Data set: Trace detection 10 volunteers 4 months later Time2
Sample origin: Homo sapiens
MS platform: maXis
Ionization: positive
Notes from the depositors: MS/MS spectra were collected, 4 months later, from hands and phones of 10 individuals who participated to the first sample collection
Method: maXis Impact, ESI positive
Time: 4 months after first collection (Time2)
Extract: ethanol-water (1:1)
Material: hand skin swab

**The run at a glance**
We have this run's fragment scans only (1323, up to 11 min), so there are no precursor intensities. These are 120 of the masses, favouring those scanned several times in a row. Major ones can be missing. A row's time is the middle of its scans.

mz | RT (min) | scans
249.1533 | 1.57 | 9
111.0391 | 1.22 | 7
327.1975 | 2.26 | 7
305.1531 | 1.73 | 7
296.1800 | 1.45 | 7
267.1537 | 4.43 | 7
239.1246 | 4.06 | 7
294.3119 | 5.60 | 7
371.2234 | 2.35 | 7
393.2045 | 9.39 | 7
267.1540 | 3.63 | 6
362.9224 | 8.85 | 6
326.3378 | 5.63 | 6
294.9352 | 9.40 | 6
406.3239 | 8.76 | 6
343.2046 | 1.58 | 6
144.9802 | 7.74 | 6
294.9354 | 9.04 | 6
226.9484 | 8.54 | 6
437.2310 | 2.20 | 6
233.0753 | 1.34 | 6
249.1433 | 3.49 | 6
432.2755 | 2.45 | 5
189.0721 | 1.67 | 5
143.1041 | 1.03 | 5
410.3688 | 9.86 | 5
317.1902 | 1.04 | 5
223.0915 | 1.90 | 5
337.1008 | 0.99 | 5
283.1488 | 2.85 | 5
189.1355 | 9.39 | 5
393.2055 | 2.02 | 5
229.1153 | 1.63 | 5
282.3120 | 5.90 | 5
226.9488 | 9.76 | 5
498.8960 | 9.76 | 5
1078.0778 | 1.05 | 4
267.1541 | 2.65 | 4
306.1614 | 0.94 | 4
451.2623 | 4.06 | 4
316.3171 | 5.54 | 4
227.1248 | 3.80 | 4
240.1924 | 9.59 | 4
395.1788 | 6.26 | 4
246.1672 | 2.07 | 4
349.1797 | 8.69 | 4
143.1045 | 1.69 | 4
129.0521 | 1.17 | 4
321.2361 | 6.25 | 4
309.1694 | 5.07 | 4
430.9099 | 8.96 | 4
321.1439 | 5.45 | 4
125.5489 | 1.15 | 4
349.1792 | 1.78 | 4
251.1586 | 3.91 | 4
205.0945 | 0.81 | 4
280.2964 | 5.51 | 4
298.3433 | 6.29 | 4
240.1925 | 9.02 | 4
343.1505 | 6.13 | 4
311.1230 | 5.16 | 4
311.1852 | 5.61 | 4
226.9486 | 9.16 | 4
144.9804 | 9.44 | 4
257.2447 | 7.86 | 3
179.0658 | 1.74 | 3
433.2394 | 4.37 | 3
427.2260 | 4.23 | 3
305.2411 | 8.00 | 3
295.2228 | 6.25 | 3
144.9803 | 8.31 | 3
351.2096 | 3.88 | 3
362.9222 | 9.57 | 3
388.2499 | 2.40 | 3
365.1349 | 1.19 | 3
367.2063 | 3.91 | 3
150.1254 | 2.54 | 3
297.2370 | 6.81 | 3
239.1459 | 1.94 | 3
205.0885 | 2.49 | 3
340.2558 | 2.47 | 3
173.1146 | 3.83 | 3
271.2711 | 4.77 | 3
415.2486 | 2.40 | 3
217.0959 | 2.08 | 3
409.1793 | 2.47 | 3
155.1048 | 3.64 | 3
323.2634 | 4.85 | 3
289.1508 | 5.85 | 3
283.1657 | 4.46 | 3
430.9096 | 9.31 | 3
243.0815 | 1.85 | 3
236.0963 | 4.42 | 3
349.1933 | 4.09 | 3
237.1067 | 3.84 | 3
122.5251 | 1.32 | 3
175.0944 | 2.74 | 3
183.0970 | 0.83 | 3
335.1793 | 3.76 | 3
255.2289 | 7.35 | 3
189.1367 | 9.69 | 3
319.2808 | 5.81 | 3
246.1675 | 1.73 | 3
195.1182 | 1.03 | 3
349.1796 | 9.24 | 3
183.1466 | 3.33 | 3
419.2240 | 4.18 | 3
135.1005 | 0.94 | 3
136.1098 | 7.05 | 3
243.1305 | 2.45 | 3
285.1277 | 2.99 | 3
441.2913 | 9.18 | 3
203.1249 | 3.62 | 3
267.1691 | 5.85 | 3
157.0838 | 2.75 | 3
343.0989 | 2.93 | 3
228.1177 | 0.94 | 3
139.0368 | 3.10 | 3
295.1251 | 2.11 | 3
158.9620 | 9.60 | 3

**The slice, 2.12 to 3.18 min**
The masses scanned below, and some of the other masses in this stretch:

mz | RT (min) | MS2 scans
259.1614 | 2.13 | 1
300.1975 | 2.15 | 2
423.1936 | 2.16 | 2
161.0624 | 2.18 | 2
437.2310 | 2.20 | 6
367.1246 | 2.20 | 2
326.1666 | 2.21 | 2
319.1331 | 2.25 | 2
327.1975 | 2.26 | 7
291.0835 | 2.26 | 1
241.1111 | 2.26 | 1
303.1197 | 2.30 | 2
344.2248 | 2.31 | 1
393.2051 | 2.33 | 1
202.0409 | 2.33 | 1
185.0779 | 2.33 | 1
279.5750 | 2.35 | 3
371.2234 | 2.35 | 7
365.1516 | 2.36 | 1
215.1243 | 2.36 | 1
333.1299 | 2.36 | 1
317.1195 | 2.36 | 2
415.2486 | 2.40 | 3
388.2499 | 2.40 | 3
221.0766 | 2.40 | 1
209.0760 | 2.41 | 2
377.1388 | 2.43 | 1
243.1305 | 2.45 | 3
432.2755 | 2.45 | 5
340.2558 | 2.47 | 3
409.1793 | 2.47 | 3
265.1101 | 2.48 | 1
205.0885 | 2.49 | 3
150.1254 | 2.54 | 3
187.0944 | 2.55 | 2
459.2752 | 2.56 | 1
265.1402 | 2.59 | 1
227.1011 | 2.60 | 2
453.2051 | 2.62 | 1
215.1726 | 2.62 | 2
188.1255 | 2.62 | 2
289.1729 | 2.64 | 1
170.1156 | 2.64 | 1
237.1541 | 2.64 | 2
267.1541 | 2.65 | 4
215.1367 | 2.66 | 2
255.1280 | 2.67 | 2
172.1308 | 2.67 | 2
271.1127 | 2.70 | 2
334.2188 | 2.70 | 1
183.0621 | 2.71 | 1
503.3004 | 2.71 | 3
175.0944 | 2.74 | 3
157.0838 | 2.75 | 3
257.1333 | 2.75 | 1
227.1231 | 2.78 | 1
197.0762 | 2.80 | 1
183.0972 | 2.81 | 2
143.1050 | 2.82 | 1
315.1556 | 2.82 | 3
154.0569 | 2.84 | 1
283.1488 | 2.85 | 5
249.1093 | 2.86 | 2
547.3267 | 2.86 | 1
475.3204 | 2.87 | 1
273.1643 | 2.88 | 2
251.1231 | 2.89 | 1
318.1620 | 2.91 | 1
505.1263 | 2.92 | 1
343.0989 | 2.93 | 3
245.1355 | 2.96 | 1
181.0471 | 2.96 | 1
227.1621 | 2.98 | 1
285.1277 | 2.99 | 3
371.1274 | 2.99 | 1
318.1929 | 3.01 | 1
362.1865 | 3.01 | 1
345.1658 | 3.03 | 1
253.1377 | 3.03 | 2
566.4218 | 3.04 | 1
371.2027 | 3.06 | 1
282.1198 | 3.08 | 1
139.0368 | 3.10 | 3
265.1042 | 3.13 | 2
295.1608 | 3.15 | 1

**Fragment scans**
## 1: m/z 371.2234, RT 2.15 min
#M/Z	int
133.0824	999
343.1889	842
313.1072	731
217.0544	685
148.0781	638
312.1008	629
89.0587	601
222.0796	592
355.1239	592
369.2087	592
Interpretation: Ion formula probably C16H35O9+. This scan alone may not settle the call. Much of the strong signal is not assigned to this ion.

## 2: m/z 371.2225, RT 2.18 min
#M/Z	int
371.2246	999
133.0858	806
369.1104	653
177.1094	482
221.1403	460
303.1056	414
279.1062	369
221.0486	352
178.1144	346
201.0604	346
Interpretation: Ion formula probably C16H35O9+. This scan alone may not settle the call. Much of the strong signal is not assigned to this ion.

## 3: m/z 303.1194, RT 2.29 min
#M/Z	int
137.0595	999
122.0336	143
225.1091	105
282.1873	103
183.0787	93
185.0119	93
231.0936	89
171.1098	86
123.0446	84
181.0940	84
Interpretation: Ion formula probably C17H19O5+. This scan alone may not settle the call.
Fragment ions:
183.0787 C13H11O+
137.0595 C8H9O2+
123.0446 C7H7O2+

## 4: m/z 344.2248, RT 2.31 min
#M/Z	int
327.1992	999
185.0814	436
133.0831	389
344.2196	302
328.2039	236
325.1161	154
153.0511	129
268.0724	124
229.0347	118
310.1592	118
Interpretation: Ion formula probably C14H34NO8+. This scan alone may not settle the call.

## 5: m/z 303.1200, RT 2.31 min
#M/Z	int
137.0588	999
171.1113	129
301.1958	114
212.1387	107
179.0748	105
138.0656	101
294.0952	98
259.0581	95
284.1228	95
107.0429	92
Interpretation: Ion formula probably C17H19O5+. This scan alone may not settle the call.
Fragment ions:
259.0581 C14H11O5+ (loss of C3H8)
137.0588 C8H9O2+

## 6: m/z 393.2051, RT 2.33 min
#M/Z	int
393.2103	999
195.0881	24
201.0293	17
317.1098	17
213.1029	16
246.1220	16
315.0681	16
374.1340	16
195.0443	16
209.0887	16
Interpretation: Ion formula probably C16H34NaO9+. Another ion of the same compound would help confirm this.

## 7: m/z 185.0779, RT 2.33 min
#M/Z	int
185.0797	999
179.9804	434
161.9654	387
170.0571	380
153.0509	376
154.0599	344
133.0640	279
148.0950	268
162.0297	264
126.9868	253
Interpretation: Ion formula probably C9H13O4+. This scan alone may not settle the call. Much of the strong signal is not assigned to this ion.

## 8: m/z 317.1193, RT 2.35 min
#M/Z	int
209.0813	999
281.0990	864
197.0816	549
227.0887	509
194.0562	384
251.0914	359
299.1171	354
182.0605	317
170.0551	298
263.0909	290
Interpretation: Ion formula probably C14H21O8+. May be an in-source fragment.
Fragment ions:
281.0990 C14H17O6+ (loss of 2 H2O)
263.0909 C14H15O5+ (loss of 3 H2O)
251.0914 C13H15O5+
227.0887 C11H15O5+ (loss of C3H6O3)
209.0813 C11H13O4+
197.0816 C10H13O4+

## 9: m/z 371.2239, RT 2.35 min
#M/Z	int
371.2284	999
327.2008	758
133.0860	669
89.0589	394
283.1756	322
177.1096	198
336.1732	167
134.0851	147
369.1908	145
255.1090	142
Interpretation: Ion formula probably C16H35O9+. This scan alone may not settle the call.

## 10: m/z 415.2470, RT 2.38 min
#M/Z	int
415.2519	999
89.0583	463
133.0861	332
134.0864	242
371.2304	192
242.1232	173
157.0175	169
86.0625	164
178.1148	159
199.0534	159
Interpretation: Ion formula probably C18H39O10+. This scan alone may not settle the call. Much of the strong signal is not assigned to this ion.

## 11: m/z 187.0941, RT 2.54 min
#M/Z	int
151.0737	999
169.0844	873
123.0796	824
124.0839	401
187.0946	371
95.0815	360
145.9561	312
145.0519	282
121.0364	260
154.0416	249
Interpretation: Ion formula probably C9H15O4+. This scan alone may not settle the call. Much of the strong signal is not assigned to this ion.

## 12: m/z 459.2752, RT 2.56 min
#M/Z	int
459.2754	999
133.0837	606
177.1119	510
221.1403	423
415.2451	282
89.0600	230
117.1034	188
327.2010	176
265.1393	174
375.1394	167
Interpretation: Ion formula probably C20H43O11+. Much of the strong signal is not assigned to this ion.

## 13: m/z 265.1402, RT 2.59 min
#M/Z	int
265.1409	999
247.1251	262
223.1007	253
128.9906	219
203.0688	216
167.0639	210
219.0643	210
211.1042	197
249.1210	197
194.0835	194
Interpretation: Ion formula probably C15H21O4+. This scan alone may not settle the call. Much of the strong signal is not assigned to this ion.

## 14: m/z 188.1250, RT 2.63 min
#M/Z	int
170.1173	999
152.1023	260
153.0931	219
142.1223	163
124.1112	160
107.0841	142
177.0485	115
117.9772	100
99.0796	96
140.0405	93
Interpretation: C9H18NO3+; most likely C9H17NO3 as [M+H]+. No structure assigned. This scan alone may not settle the call.
Possible structures for C9H17NO3 [M+H]+ (probability):
8-amino-7-oxononanoic acid, CC(N)C(=O)CCCCCC(=O)O, p=0.25
none of these, p=0.75
Fragment ions:
170.1173 C9H16NO2+ (loss of H2O)
142.1223 C8H16NO+ (loss of CH2O2)
124.1112 C8H14N+ (loss of CH2O2 + H2O)
107.0841 C8H11+
99.0796 C6H11O+ (loss of C3H7NO2)

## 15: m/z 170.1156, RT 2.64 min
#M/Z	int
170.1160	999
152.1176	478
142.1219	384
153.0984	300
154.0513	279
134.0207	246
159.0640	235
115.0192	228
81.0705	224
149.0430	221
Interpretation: Ion formula probably C9H16NO2+. This scan alone may not settle the call. Much of the strong signal is not assigned to this ion.

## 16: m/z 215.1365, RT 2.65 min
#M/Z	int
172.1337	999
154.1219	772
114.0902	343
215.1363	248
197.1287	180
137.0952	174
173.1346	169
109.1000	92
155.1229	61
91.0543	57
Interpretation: C10H19N2O3+; most likely C10H18N2O3 as [M+H]+. No structure assigned. This scan alone may not settle the call.
Possible structures for C10H18N2O3 [M+H]+ (probability):
Dethiobiotin, CC1NC(=O)NC1CCCCCC(=O)O, p=0.35
2-[1-[(carbamoylamino)methyl]cyclohexyl]acetic acid, NC(=O)NCC1(CC(=O)O)CCCCC1, p=0.14
none of these, p=0.51
Fragment ions:
215.1363 precursor
197.1287 C10H17N2O2+ (loss of H2O)
172.1337 C9H18NO2+ (loss of HNCO)
154.1219 C9H16NO+ (loss of CH3NO2)
137.0952 C9H13O+ (loss of CH6N2O2)
114.0902 C6H12NO+
109.1000 C8H13+
91.0543 C7H7+

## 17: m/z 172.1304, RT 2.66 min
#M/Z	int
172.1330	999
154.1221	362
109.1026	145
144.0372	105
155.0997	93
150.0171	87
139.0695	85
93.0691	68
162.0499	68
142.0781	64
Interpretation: Ion formula C9H18NO2+; adduct and structure open. This scan alone may not settle the call.

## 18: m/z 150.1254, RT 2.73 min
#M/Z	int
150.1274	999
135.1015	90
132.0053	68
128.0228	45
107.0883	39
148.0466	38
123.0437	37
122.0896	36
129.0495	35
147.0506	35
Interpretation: Ion formula probably C10H16N+. This scan alone may not settle the call.

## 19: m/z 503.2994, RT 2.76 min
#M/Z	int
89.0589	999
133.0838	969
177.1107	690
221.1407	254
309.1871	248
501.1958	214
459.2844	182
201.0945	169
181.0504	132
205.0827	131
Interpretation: [M+H]+ of C22H46O12, probably undecaethylene glycol, OCCOCCOCCOCCOCCOCCOCCOCCOCCOCCOCCO.
Possible structures for C22H46O12 [M+H]+ (probability):
undecaethylene glycol, OCCOCCOCCOCCOCCOCCOCCOCCOCCOCCOCCO, p=0.81
none of these, p=0.19
Fragment ions:
459.2844 C20H43O11+ (loss of C2H4O)
309.1871 C14H29O7+ from *CCOCCOCCOCCOCCOCCOCCO
221.1407 C10H21O5+ from *CCOCCOCCOCCOCCO
181.0504 C9H9O4+
177.1107 C8H17O4+ from *CCOCCOCCOCCO
89.0589 C4H9O2+ from *CCOCCO

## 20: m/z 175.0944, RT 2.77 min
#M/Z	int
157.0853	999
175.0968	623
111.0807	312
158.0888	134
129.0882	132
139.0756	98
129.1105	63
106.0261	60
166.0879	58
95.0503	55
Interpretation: Tentatively Suberic acid, O=C(O)CCCCCCC(=O)O (C8H14O4, [M+H]+).
Possible structures for C8H14O4 [M+H]+ (probability):
Suberic acid, O=C(O)CCCCCCC(=O)O, p=0.57
none of these, p=0.43
Fragment ions:
175.0968 precursor
157.0853 C8H13O3+ (loss of H2O)
139.0756 C8H11O2+ (loss of 2 H2O)
111.0807 C7H11O+ (loss of CH2O2 + H2O)
95.0503 C6H7O+

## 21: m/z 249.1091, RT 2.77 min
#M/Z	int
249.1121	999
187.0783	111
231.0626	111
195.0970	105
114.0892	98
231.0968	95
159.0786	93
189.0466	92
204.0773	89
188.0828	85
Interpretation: Ion formula probably C14H17O4+. This scan alone may not settle the call.

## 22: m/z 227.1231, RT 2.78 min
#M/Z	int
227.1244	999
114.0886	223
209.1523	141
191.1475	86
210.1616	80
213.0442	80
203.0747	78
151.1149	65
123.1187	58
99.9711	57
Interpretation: Ion formula C10H20NaO4+; adduct and structure open. Another ion of the same compound would help confirm this.

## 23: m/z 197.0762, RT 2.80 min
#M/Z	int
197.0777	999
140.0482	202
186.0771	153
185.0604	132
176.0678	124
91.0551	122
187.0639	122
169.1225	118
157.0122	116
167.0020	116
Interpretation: Comes out with scan 20, and together they fit one molecule, C8H14O4, as [M+H]+ there and [M+Na]+ here. So this ion is probably C8H14NaO4+.

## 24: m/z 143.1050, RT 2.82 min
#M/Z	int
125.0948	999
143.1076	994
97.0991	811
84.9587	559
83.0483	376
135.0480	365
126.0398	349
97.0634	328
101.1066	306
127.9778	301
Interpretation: Ion formula C8H15O2+; adduct and structure open. This scan alone may not settle the call.

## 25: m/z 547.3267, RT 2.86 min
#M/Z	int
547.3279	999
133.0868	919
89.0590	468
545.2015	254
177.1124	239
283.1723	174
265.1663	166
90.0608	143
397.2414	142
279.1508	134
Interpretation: Tentatively dodecaethylene glycol, OCCOCCOCCOCCOCCOCCOCCOCCOCCOCCOCCOCCO (C24H50O13, [M+H]+). This scan alone may not settle the call.
Possible structures for C24H50O13 [M+H]+ (probability):
dodecaethylene glycol, OCCOCCOCCOCCOCCOCCOCCOCCOCCOCCOCCOCCO, p=0.61
OCCOCCOCCOCCOCCOCCCCOCCOCCOCCOCCOCCOO, p=0.09
none of these, p=0.30
Fragment ions:
547.3279 precursor
397.2414 C18H37O9+
265.1663 C12H25O6+
177.1124 C8H17O4+
133.0868 C6H13O3+
89.0590 C4H9O2+

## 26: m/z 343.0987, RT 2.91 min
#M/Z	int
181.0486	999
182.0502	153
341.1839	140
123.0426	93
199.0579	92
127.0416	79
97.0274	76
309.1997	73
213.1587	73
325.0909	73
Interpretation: Ion formula probably C15H19O9+. This scan alone may not settle the call.
Fragment ions:
325.0909 C15H17O8+ (loss of H2O)
199.0579 C9H11O5+
181.0486 C9H9O4+
123.0426 C7H7O2+
97.0274 C5H5O2+

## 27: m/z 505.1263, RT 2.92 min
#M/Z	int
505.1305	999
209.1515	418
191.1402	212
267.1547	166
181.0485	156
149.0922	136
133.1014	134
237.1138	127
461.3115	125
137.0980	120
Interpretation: Ion formula probably C22H26NaO12+. Another ion of the same compound would help confirm this.
Fragment ions:
505.1305 precursor
237.1138 C13H17O4+
191.1402 C11H20NaO+
149.0922 C8H14NaO+
133.1014 C10H13+

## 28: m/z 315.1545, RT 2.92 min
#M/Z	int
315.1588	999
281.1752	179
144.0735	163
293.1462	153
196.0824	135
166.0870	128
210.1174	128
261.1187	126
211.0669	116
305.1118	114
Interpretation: Ion formula probably C19H23O4+. This scan alone may not settle the call. Much of the strong signal is not assigned to this ion.

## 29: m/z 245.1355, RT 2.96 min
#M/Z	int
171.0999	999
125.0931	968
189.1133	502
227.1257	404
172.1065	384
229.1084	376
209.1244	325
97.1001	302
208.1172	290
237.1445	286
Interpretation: Ion formula probably C12H21O5+. This scan alone may not settle the call.

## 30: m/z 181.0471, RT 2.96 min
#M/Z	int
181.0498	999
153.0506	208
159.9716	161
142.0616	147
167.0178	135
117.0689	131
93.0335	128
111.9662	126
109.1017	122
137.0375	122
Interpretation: Ion formula probably C9H9O4+. This scan alone may not settle the call. Much of the strong signal is not assigned to this ion.

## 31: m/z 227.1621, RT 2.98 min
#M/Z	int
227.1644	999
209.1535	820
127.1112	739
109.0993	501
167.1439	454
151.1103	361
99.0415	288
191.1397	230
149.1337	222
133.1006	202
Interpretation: Ion formula probably C13H23O3+.
Fragment ions:
227.1644 precursor
209.1535 C13H21O2+ (loss of H2O)
167.1439 C11H19O+ (loss of C2H4O2)
151.1103 C10H15O+ (loss of C3H8O2)
149.1337 C11H17+ (loss of C2H6O3)
133.1006 C10H13+
127.1112 C8H15O+
109.0993 C8H13+

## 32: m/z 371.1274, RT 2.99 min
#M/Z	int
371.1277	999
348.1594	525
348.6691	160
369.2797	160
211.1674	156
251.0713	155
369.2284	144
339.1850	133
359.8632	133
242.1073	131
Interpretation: Ion formula probably C15H24NaO9+. Another ion of the same compound would help confirm this. Much of the strong signal is not assigned to this ion.

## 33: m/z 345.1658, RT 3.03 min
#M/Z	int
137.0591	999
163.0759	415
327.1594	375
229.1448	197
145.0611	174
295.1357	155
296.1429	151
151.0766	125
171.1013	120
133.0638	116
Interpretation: Ion formula C20H25O5+; adduct and structure open. This scan alone may not settle the call.
Possible structures (probability):
Secoisolariciresinol, COc1cc(CC(CO)C(CO)Cc2ccc(O)c(OC)c2)ccc1O as [M+H-H2O]+, p=0.29
3,4-Divanillyltetrahydrofuran, COc1cc(CC2COCC2Cc2ccc(O)c(OC)c2)ccc1O as [M+H]+, p=0.10
none of these, p=0.61
Fragment ions:
327.1594 C20H23O4+ (loss of H2O)
295.1357 C19H19O3+
229.1448 C12H21O4+
171.1013 C9H15O3+
163.0759 C10H11O2+
151.0766 C9H11O2+
137.0591 C8H9O2+
133.0638 C9H9O+

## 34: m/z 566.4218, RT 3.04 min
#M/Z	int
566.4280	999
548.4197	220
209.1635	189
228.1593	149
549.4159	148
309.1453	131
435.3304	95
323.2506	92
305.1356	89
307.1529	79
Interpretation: Ion formula probably C30H56N5O5+. The call may need more than this one scan.
Possible structures for C30H55N5O5 [M+H]+ (probability):
CC(C)CC1NC(=O)C(CC(C)C)NC(=O)C(CC(C)C)NC(=O)C(CC(C)C)NC(=O)C(CC(C)C)NC1=O, p=0.19
Viscumamide, CCC(C)C1NC(=O)C(CC(C)C)NC(=O)C(C(C)CC)NC(=O)C(CC(C)C)NC(=O)C(CC(C)C)NC1=O, p=0.08
Clavatustide C, CCC(C)C1NC(=O)C(CC(C)C)NC(=O)C(CC(C)C)NC(=O)C(CC(C)C)NC(=O)C(C(C)CC)NC1=O, p=0.04
none of these, p=0.69
Fragment ions:
566.4280 precursor
548.4197 C30H54N5O4+ (loss of H2O)
435.3304 C24H43N4O3+
323.2506 C15H35N2O5+
228.1593 C12H22NO3+
209.1635 C12H21N2O+

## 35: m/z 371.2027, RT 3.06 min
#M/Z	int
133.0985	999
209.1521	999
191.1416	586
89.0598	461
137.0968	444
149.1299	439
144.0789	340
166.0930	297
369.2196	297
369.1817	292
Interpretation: Ion formula probably C19H31O7+. This scan alone may not settle the call. Much of the strong signal is not assigned to this ion.

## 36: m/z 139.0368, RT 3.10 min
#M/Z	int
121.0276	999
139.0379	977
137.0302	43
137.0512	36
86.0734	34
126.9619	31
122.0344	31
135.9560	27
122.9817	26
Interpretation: Ion formula probably C7H7O3+. This scan alone may not settle the call.
Possible structures for C7H6O3 [M+H]+ (probability):
Salicylic acid, O=C(O)c1ccccc1O, p=0.41
4-oxocyclohexa-1,5-diene-1-carboxylic acid, O=C1C=CC(C(=O)O)=CC1, p=0.03
none of these, p=0.56
Fragment ions:
139.0379 precursor
121.0276 C7H5O2+ (loss of H2O)

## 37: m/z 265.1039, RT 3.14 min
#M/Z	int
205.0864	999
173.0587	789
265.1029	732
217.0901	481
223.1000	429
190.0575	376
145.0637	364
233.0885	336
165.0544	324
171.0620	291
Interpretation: Ion formula C14H17O5+; adduct and structure open. This scan alone may not settle the call.

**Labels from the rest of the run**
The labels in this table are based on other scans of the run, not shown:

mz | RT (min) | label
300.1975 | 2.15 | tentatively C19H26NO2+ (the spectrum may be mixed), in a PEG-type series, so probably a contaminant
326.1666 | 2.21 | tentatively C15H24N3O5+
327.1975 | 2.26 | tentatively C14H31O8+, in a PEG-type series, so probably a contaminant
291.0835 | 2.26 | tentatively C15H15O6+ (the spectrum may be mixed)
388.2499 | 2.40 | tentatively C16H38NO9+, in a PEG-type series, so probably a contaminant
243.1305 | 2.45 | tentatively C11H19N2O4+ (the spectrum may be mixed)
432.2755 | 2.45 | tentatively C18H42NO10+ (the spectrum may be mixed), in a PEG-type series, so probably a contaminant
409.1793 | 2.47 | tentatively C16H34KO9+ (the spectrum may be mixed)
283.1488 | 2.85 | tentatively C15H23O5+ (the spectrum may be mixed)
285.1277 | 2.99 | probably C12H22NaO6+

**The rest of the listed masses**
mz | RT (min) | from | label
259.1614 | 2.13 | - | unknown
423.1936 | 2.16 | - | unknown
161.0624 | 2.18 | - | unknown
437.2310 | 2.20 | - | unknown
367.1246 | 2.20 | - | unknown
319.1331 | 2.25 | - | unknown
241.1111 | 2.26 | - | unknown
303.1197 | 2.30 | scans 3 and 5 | tentatively C17H19O5+
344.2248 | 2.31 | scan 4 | tentatively C14H34NO8+, in a PEG-type series, so probably a contaminant
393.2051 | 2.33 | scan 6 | tentatively C16H34NaO9+
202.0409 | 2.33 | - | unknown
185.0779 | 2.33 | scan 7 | tentatively C9H13O4+ (the spectrum may be mixed)
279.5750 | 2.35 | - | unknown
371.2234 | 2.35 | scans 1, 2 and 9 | tentatively C16H35O9+ (the spectrum may be mixed), in a PEG-type series, so probably a contaminant
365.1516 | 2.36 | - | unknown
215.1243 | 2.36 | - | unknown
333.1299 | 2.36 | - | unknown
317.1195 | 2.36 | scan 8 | tentatively C14H21O8+
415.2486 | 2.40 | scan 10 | tentatively C18H39O10+ (the spectrum may be mixed), in a PEG-type series, so probably a contaminant
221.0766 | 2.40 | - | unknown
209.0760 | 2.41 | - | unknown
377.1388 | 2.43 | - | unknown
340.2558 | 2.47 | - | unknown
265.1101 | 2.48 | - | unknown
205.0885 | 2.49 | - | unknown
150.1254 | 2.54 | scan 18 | tentatively C10H16N+
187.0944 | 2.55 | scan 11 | tentatively C9H15O4+ (the spectrum may be mixed)
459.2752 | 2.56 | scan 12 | tentatively C20H43O11+ (the spectrum may be mixed), in a PEG-type series, so probably a contaminant
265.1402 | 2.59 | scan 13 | tentatively C15H21O4+ (the spectrum may be mixed)
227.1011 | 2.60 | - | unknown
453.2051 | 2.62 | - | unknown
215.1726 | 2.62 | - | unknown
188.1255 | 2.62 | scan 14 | probably C9H17NO3 [M+H]+
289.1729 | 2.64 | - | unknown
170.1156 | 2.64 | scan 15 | tentatively C9H16NO2+ (the spectrum may be mixed)
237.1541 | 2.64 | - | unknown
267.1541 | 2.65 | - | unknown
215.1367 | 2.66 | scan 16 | probably C10H18N2O3 [M+H]+
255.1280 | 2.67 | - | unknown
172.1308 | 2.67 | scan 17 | probably C9H18NO2+
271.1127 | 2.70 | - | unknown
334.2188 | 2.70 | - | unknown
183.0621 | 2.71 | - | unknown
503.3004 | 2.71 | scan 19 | likely undecaethylene glycol, C22H46O12 [M+H]+, usually a lab contaminant
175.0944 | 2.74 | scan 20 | tentatively Suberic acid, C8H14O4 [M+H]+
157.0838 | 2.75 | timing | probably [M+H-H2O]+ of the molecule that gives 175.0944 (tentatively Suberic acid)
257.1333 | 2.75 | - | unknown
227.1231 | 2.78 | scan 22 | probably C10H20NaO4+
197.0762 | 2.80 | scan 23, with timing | probably [M+Na]+ of the molecule that gives 175.0944 (tentatively Suberic acid)
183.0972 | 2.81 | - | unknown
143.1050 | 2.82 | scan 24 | probably C8H15O2+
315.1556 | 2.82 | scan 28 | tentatively C19H23O4+ (the spectrum may be mixed)
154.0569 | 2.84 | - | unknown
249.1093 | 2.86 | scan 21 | tentatively C14H17O4+
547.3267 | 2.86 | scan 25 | tentatively dodecaethylene glycol, C24H50O13 [M+H]+, usually a lab contaminant
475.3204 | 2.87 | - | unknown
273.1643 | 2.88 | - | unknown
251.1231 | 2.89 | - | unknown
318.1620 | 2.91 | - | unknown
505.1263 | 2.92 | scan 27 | tentatively C22H26NaO12+
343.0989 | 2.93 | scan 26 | tentatively C15H19O9+
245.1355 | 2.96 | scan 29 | tentatively C12H21O5+
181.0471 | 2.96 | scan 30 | tentatively C9H9O4+ (the spectrum may be mixed)
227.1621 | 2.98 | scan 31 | tentatively C13H23O3+
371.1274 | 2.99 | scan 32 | tentatively C15H24NaO9+ (the spectrum may be mixed)
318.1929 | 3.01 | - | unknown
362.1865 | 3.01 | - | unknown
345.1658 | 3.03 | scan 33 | probably C20H25O5+
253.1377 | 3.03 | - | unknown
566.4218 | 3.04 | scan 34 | tentatively C30H56N5O5+
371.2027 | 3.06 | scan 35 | tentatively C19H31O7+ (the spectrum may be mixed)
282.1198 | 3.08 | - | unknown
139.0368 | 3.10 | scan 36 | tentatively C7H7O3+
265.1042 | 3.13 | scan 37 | probably C14H17O5+
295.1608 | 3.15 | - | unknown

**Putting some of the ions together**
- At 2.74 min, 3 masses probably come from one molecule, tentatively Suberic acid (C8H14O4): 175.0944 [M+H]+, 197.0762 [M+Na]+ and 157.0838 [M+H-H2O]+.